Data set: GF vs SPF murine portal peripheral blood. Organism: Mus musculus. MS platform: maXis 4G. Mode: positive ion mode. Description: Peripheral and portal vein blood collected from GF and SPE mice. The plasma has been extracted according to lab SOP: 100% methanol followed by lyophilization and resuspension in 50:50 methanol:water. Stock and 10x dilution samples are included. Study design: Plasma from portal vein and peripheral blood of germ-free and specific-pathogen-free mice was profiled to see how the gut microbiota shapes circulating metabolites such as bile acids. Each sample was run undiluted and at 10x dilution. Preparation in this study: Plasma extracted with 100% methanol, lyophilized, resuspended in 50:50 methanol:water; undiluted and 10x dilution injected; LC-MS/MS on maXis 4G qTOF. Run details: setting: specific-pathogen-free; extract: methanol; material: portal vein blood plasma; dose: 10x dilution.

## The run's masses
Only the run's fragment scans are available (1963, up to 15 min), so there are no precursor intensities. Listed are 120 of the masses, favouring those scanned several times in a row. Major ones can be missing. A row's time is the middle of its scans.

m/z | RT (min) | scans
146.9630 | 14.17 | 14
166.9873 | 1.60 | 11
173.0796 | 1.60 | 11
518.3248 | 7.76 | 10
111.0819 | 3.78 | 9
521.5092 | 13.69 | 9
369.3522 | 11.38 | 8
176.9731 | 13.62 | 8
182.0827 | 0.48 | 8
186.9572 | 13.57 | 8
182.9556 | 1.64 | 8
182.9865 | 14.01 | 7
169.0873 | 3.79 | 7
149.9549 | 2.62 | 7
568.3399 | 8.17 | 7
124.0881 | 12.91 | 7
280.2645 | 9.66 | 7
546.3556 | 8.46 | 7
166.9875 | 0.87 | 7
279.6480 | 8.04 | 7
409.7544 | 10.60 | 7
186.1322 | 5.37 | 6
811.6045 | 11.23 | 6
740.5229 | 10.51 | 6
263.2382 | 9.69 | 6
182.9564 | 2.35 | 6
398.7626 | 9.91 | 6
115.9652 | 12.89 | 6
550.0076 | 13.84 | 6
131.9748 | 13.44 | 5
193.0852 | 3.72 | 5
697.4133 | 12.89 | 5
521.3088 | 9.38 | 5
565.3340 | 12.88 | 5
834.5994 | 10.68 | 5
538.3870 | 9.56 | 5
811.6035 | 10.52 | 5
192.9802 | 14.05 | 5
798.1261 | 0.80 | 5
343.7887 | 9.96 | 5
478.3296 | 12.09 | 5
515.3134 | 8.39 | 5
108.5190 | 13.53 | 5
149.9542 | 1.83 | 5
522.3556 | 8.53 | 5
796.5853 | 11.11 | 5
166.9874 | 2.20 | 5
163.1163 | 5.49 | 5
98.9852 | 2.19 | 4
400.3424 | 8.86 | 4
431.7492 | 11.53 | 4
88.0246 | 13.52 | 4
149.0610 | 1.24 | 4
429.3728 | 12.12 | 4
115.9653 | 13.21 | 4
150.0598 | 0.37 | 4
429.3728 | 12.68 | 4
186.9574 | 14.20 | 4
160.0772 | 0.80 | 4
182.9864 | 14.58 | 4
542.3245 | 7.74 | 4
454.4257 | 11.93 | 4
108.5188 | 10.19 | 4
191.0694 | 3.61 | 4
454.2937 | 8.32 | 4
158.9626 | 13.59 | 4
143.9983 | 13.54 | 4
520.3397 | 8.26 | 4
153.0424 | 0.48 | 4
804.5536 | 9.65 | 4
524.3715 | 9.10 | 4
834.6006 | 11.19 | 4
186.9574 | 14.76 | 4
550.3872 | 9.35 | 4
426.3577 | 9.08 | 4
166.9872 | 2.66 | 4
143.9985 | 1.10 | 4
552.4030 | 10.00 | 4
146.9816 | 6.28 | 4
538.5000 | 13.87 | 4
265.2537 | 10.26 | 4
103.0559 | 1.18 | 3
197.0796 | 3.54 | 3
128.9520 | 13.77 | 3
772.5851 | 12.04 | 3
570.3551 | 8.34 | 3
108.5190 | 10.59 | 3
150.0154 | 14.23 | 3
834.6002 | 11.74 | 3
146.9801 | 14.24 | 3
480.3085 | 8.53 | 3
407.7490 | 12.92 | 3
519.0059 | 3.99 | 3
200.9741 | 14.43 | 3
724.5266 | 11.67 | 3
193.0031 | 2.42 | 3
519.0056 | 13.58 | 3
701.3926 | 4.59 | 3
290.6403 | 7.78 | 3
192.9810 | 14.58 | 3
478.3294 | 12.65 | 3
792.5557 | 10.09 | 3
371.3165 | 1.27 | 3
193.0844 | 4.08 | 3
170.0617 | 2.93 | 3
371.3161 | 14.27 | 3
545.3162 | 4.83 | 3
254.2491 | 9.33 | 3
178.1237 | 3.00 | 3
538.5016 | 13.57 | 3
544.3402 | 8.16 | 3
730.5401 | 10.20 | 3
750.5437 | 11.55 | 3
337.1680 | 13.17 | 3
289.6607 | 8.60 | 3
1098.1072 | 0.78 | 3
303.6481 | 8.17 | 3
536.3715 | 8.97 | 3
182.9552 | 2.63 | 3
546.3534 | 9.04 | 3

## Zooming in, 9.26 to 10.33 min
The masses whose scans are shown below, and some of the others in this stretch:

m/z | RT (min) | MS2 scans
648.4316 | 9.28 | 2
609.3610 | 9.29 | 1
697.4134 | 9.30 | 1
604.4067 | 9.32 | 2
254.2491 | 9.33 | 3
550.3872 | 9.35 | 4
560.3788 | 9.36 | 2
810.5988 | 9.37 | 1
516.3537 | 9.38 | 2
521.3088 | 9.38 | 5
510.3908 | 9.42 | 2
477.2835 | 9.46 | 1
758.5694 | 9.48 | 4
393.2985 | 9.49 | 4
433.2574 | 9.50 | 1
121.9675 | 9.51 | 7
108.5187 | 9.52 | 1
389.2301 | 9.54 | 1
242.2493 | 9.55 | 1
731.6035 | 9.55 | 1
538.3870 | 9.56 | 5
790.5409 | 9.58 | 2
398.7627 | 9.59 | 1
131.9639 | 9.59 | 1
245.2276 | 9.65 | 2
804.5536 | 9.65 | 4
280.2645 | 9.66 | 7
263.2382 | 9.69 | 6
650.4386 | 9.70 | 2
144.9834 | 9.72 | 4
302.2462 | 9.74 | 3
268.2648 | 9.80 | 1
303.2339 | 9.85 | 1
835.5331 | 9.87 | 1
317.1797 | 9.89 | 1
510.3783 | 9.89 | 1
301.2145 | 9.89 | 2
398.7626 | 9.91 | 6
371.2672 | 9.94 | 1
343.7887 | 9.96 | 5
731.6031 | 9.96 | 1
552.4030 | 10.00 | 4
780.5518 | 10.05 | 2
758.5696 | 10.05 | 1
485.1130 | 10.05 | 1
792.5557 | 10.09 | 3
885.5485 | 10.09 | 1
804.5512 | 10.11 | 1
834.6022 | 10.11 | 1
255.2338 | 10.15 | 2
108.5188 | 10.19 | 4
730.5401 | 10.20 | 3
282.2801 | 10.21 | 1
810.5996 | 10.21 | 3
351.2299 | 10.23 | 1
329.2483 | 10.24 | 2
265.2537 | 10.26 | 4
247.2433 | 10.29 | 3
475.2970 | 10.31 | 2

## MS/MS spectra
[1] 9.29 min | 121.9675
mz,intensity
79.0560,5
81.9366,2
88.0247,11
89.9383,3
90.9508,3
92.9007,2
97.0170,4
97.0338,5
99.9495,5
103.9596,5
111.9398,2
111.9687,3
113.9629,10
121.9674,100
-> Reads as inorganic or metal-containing ion. A better scan would help confirm this.

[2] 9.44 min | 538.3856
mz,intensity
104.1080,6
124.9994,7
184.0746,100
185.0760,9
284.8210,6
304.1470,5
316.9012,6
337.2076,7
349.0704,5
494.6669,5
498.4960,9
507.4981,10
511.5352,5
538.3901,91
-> Level 3: LPC 19:0 | C27H56NO7P | [M+H]+.
Peaks: 538.3901 = C27H57NO7P+ (precursor); 184.0746 = C5H15NO4P+; 104.1080 = C5H14NO+

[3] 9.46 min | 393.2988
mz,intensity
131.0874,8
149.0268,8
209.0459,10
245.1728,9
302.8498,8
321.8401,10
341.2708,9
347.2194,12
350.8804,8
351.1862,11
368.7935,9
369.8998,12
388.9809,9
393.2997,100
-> Tentative composition C22H42NaO4+. Another ion of the same compound would help confirm this.

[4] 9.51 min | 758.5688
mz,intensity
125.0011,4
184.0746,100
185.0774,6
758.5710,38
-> Tentatively the lipid PC 34:2 (C42H80NO8P, [M+H]+).
Peaks: 758.5710 = C42H81NO8P+ (precursor); 184.0746 = C5H15NO4P+

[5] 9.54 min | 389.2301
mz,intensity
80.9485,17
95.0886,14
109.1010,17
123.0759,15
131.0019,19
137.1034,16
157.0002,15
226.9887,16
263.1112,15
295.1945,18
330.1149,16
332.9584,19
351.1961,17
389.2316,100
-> No annotation.

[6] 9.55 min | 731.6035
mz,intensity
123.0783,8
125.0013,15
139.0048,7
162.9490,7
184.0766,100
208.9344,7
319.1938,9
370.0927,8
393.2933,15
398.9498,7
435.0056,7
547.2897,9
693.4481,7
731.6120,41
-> Tentative composition C41H84N2O6P+.
Peaks: 731.6120 = C41H84N2O6P+ (precursor); 184.0766 = C12H10NO+; 125.0013 = C2H6O4P+; 123.0783 = C3H11N2O3+

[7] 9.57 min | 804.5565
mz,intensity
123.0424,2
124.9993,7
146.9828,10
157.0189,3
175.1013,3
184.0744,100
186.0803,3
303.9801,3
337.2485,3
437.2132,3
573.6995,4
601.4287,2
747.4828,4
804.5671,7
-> Ion C46H79NO8P+, likely [M+H]+ of C46H78NO8P; structure open.
Peaks: 804.5671 = C46H79NO8P+ (precursor); 184.0744 = C5H15NO4P+

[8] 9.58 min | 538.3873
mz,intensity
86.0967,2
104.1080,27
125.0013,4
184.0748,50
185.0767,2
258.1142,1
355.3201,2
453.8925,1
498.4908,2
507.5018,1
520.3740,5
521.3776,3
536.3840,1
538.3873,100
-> LPC 19:0, C27H56NO7P, [M+H]+; lysophosphatidylcholine by its class-specific fragments. Branching and the place of the chain on the backbone are not determined.
Peaks: 538.3873 = C27H57NO7P+ (precursor); 184.0748 = C5H15NO4P+; 125.0013 = C2H6O4P+; 104.1080 = C5H14NO+

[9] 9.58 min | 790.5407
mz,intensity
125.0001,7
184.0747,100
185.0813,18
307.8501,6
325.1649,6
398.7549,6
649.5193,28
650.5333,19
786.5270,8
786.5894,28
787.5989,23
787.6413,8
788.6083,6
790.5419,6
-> The ion is C45H77NO8P+.
Peaks: 790.5419 = C45H77NO8P+ (precursor); 650.5333 = C39H73NO4P+; 184.0747 = C5H15NO4P+; 125.0001 = C2H6O4P+

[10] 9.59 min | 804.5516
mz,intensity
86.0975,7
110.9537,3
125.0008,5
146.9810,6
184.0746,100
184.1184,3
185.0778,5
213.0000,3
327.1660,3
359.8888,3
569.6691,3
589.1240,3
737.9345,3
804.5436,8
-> Lipid PC 38:7 (C46H78NO8P, [M+H]+); chains and positions are not fixed.
Peaks: 184.0746 = C5H15NO4P+; 125.0008 = C2H6O4P+; 86.0975 = C5H12N+

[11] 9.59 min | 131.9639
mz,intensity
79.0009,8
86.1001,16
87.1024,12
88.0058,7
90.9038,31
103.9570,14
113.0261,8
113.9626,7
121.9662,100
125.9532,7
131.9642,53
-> Reads as inorganic or metal-containing ion. A better scan would help confirm this.

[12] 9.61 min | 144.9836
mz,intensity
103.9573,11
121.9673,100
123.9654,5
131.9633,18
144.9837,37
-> Tentative composition C5H2N2NaS+. The call may need more than this one scan. Some main peaks are unassigned, so the spectrum may be mixed.

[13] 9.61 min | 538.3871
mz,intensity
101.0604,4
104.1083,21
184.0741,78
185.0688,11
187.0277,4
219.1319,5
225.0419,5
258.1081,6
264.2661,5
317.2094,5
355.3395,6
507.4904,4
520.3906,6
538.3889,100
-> LPC 19:0, C27H56NO7P, [M+H]+; lysophosphatidylcholine by its class-specific fragments. Branching and the place of the chain on the backbone are not determined.
Peaks: 538.3889 = C27H57NO7P+ (precursor); 355.3395 = C26H43+; 185.0688 = C8H11NO4+•; 184.0741 = C5H15NO4P+; 104.1083 = C5H14NO+; 101.0604 = C5H9O2+

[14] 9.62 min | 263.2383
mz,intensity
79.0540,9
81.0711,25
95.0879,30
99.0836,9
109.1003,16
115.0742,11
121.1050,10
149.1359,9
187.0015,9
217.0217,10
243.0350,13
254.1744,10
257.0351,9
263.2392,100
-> Tentative composition C18H31O+. A better scan would help confirm this.

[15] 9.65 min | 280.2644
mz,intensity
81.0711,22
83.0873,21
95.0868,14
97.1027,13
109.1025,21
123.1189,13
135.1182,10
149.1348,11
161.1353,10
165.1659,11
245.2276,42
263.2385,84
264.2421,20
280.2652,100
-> Tentatively the lipid FA 18:2 amide (C18H33NO, [M+H]+). A better scan would help confirm this.
Peaks: 280.2652 = C18H34NO+ (precursor); 263.2385 = C18H31O+; 245.2276 = C18H29+; 165.1659 = C12H21+; 135.1182 = C10H15+; 109.1025 = C8H13+; 97.1027 = C7H13+; 95.0868 = C7H11+; 81.0711 = C6H9+

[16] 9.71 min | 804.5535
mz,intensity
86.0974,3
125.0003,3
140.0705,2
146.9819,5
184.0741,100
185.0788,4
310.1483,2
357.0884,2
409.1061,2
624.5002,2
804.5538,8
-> Lipid PC 38:7 (C46H78NO8P, [M+H]+); chains and positions are not fixed.
Peaks: 804.5538 = C46H79NO8P+ (precursor); 184.0741 = C5H15NO4P+

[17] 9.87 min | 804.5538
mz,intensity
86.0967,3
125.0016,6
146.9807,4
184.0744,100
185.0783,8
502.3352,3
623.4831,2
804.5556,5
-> Lipid PC 38:7 (C46H78NO8P, [M+H]+); chains and positions are not fixed.
Peaks: 804.5556 = C46H79NO8P+ (precursor); 184.0744 = C5H15NO4P+; 125.0016 = C2H6O4P+

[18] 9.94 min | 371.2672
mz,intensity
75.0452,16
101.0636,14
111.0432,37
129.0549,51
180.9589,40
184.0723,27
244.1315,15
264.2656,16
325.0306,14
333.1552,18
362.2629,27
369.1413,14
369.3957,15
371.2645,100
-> No annotation.

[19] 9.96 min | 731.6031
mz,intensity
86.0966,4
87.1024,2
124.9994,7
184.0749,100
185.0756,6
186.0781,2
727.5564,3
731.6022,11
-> SM 36:1;O2, C41H83N2O6P, [M+H]+; sphingomyelin by its class-specific fragments. Only the total of carbons and double bonds is known.
Peaks: 184.0749 = C5H15NO4P+; 124.9994 = C4HN2O3+

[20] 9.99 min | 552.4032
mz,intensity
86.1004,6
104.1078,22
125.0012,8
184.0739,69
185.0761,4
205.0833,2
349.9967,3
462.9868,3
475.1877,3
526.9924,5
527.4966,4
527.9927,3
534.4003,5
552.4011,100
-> [M+H]+ of LPC 20:0, C28H58NO7P (rule-based lipid annotation).
Peaks: 552.4011 = C28H59NO7P+ (precursor); 184.0739 = C5H15NO4P+; 125.0012 = C2H6O4P+; 104.1078 = C5H14NO+

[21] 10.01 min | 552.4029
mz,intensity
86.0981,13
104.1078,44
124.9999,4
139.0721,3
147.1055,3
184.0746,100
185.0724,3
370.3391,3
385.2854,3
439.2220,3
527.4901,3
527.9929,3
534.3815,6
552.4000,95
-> [M+H]+ of LPC 20:0, C28H58NO7P (rule-based lipid annotation).
Peaks: 184.0746 = C5H15NO4P+; 124.9999 = C2H6O4P+; 104.1078 = C5H14NO+; 86.0981 = C5H12N+

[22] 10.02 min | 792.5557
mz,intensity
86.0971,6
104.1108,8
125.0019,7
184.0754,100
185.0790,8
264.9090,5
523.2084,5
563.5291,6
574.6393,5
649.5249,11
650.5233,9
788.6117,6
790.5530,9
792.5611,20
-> The ion is C45H79NO8P+.
Peaks: 792.5611 = C45H79NO8P+ (precursor); 184.0754 = C5H15NO4P+; 86.0971 = C5H12N+

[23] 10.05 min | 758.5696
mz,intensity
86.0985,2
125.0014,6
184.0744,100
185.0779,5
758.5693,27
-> phosphatidylcholine; PC 34:2; C42H80NO8P; [M+H]+.
Peaks: 758.5693 = C42H81NO8P+ (precursor); 184.0744 = C5H15NO4P+; 125.0014 = C2H6O4P+

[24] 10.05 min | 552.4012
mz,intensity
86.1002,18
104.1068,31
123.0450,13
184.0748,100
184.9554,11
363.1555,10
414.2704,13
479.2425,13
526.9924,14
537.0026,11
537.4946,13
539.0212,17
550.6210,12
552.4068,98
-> LPC 20:0, C28H58NO7P, [M+H]+; lysophosphatidylcholine by its class-specific fragments. Branching and the place of the chain on the backbone are not determined.
Peaks: 552.4068 = C28H59NO7P+ (precursor); 184.0748 = C5H15NO4P+; 123.0450 = C7H7O2+

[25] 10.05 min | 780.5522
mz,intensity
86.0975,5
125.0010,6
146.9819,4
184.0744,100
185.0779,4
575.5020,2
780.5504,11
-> The ion is C42H80NNaO8P+. Another ion of the same compound would help confirm this.
Peaks: 780.5504 = C42H80NNaO8P+ (precursor); 86.0975 = C5H12N+

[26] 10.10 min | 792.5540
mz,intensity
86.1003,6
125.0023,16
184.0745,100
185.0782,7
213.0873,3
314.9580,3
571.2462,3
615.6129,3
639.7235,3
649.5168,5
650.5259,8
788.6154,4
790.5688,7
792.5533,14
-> Tentative composition C45H79NO8P+.
Peaks: 792.5533 = C45H79NO8P+ (precursor); 184.0745 = C5H15NO4P+

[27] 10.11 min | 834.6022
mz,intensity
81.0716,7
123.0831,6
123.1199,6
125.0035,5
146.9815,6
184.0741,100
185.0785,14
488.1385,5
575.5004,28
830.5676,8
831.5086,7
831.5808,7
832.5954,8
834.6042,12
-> Likely the lipid PC 40:6 (C48H84NO8P, [M+H]+).
Peaks: 834.6042 = C48H85NO8P+ (precursor); 184.0741 = C5H15NO4P+

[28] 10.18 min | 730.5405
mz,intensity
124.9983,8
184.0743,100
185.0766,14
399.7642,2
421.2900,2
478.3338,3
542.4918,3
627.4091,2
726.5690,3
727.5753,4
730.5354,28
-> phosphatidylcholine; PC 32:2; C40H76NO8P; [M+H]+. Only the total of carbons and double bonds is known.
Peaks: 730.5354 = C40H77NO8P+ (precursor); 184.0743 = C5H15NO4P+

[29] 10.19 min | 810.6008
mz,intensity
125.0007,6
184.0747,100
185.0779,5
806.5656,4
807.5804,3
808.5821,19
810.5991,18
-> Fragments are those of a phosphatidylcholine. Mass fits PC 38:4, C46H84NO8P, as [M+H]+. Only the total of carbons and double bonds is known.
Peaks: 810.5991 = C46H85NO8P+ (precursor); 184.0747 = C5H15NO4P+; 125.0007 = C2H6O4P+

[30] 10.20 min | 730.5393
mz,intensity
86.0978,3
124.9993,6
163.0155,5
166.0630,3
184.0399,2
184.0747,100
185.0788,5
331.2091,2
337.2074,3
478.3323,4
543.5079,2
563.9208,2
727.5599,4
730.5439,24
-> phosphatidylcholine; PC 32:2; C40H76NO8P; [M+H]+.
Peaks: 730.5439 = C40H77NO8P+ (precursor); 184.0747 = C5H15NO4P+

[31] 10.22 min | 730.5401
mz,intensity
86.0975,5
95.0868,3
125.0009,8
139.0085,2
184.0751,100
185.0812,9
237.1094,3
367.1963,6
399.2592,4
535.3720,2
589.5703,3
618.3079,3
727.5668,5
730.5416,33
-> [M+H]+ of PC 32:2, C40H76NO8P (rule-based lipid annotation).
Peaks: 730.5416 = C40H77NO8P+ (precursor); 184.0751 = C5H15NO4P+; 125.0009 = C2H6O4P+; 86.0975 = C5H12N+

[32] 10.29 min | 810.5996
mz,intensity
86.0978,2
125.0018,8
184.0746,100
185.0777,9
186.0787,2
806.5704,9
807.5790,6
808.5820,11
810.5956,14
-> Lipid: PC 38:4 (C46H84NO8P, [M+H]+). Only the total of carbons and double bonds is known.
Peaks: 184.0746 = C5H15NO4P+

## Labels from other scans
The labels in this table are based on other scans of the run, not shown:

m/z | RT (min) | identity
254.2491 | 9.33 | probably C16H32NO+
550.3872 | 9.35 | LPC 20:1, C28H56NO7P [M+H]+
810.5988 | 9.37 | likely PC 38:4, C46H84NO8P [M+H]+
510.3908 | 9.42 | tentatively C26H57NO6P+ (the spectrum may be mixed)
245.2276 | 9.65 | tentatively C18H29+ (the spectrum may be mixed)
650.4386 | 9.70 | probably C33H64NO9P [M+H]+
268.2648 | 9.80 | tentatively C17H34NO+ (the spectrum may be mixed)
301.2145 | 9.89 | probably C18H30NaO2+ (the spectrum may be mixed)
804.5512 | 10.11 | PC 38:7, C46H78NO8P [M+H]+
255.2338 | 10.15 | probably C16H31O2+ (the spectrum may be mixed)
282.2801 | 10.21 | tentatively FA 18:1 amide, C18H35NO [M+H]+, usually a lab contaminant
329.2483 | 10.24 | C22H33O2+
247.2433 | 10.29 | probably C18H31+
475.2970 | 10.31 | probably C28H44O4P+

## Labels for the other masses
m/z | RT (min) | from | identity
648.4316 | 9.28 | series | probably a PEG-type polymer or detergent, one of a series 44.026 Da apart in neutral mass
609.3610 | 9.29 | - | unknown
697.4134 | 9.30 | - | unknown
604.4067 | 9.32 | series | probably a PEG-type polymer or detergent, one of a series 44.026 Da apart in neutral mass
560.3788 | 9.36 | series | probably a PEG-type polymer or detergent, one of a series 44.026 Da apart in neutral mass
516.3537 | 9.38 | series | probably a PEG-type polymer or detergent, one of a series 44.026 Da apart in neutral mass
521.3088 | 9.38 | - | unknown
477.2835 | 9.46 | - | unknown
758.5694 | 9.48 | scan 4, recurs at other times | tentatively PC 34:2, C42H80NO8P [M+H]+ (perhaps background, or a peak's tail)
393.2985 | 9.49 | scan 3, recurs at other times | tentatively C22H42NaO4+ (perhaps background, or a peak's tail)
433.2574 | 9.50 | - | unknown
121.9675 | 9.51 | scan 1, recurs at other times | probably an inorganic or metal-containing ion (perhaps background, or a peak's tail)
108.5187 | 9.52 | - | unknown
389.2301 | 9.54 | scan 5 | unknown
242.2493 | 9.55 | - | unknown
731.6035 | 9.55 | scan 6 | tentatively C41H84N2O6P+
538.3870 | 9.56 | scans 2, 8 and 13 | LPC 19:0, C27H56NO7P [M+H]+
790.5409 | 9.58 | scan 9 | C45H77NO8P+
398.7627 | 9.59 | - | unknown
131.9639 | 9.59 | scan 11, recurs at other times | probably an inorganic or metal-containing ion (perhaps background, or a peak's tail)
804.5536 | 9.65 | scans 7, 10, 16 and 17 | PC 38:7, C46H78NO8P [M+H]+
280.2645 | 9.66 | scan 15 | tentatively FA 18:2 amide, C18H33NO [M+H]+
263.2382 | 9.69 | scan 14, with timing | probably [M+H-NH3]+ of the molecule that gives 280.2645 (tentatively FA 18:2 amide)
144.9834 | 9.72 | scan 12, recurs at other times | tentatively C5H2N2NaS+ (the spectrum may be mixed) (perhaps background, or a peak's tail)
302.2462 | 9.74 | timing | probably [M+Na]+ of the molecule that gives 280.2645 (tentatively FA 18:2 amide)
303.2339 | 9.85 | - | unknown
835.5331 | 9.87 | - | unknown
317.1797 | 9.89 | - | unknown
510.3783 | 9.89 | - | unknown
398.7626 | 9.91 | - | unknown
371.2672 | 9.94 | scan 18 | unknown
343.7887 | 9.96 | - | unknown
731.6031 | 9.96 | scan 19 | SM 36:1;O2, C41H83N2O6P [M+H]+
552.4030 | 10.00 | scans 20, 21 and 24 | LPC 20:0, C28H58NO7P [M+H]+
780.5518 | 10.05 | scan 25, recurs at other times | probably C42H80NNaO8P+ (perhaps background, or a peak's tail)
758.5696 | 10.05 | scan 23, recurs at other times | PC 34:2, C42H80NO8P [M+H]+ (perhaps background, or a peak's tail)
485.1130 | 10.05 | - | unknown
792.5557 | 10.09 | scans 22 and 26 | C45H79NO8P+
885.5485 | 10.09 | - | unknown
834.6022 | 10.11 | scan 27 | likely PC 40:6, C48H84NO8P [M+H]+
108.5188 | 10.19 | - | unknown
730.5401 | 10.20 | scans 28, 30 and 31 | PC 32:2, C40H76NO8P [M+H]+
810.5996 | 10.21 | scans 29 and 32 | PC 38:4, C46H84NO8P [M+H]+
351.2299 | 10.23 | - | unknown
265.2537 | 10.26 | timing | probably [M+H-NH3]+ of the molecule that gives 282.2801 (tentatively FA 18:1 amide), usually a lab contaminant

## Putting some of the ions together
- At 9.66 min, 3 masses probably come from one molecule, tentatively FA 18:2 amide (C18H33NO): 280.2645 [M+H]+, 302.2462 [M+Na]+ and 263.2382 [M+H-NH3]+.
- At 10.21 min, 2 masses probably come from one molecule, tentatively FA 18:1 amide (C18H35NO), usually a lab contaminant: 282.2801 [M+H]+ and 265.2537 [M+H-NH3]+.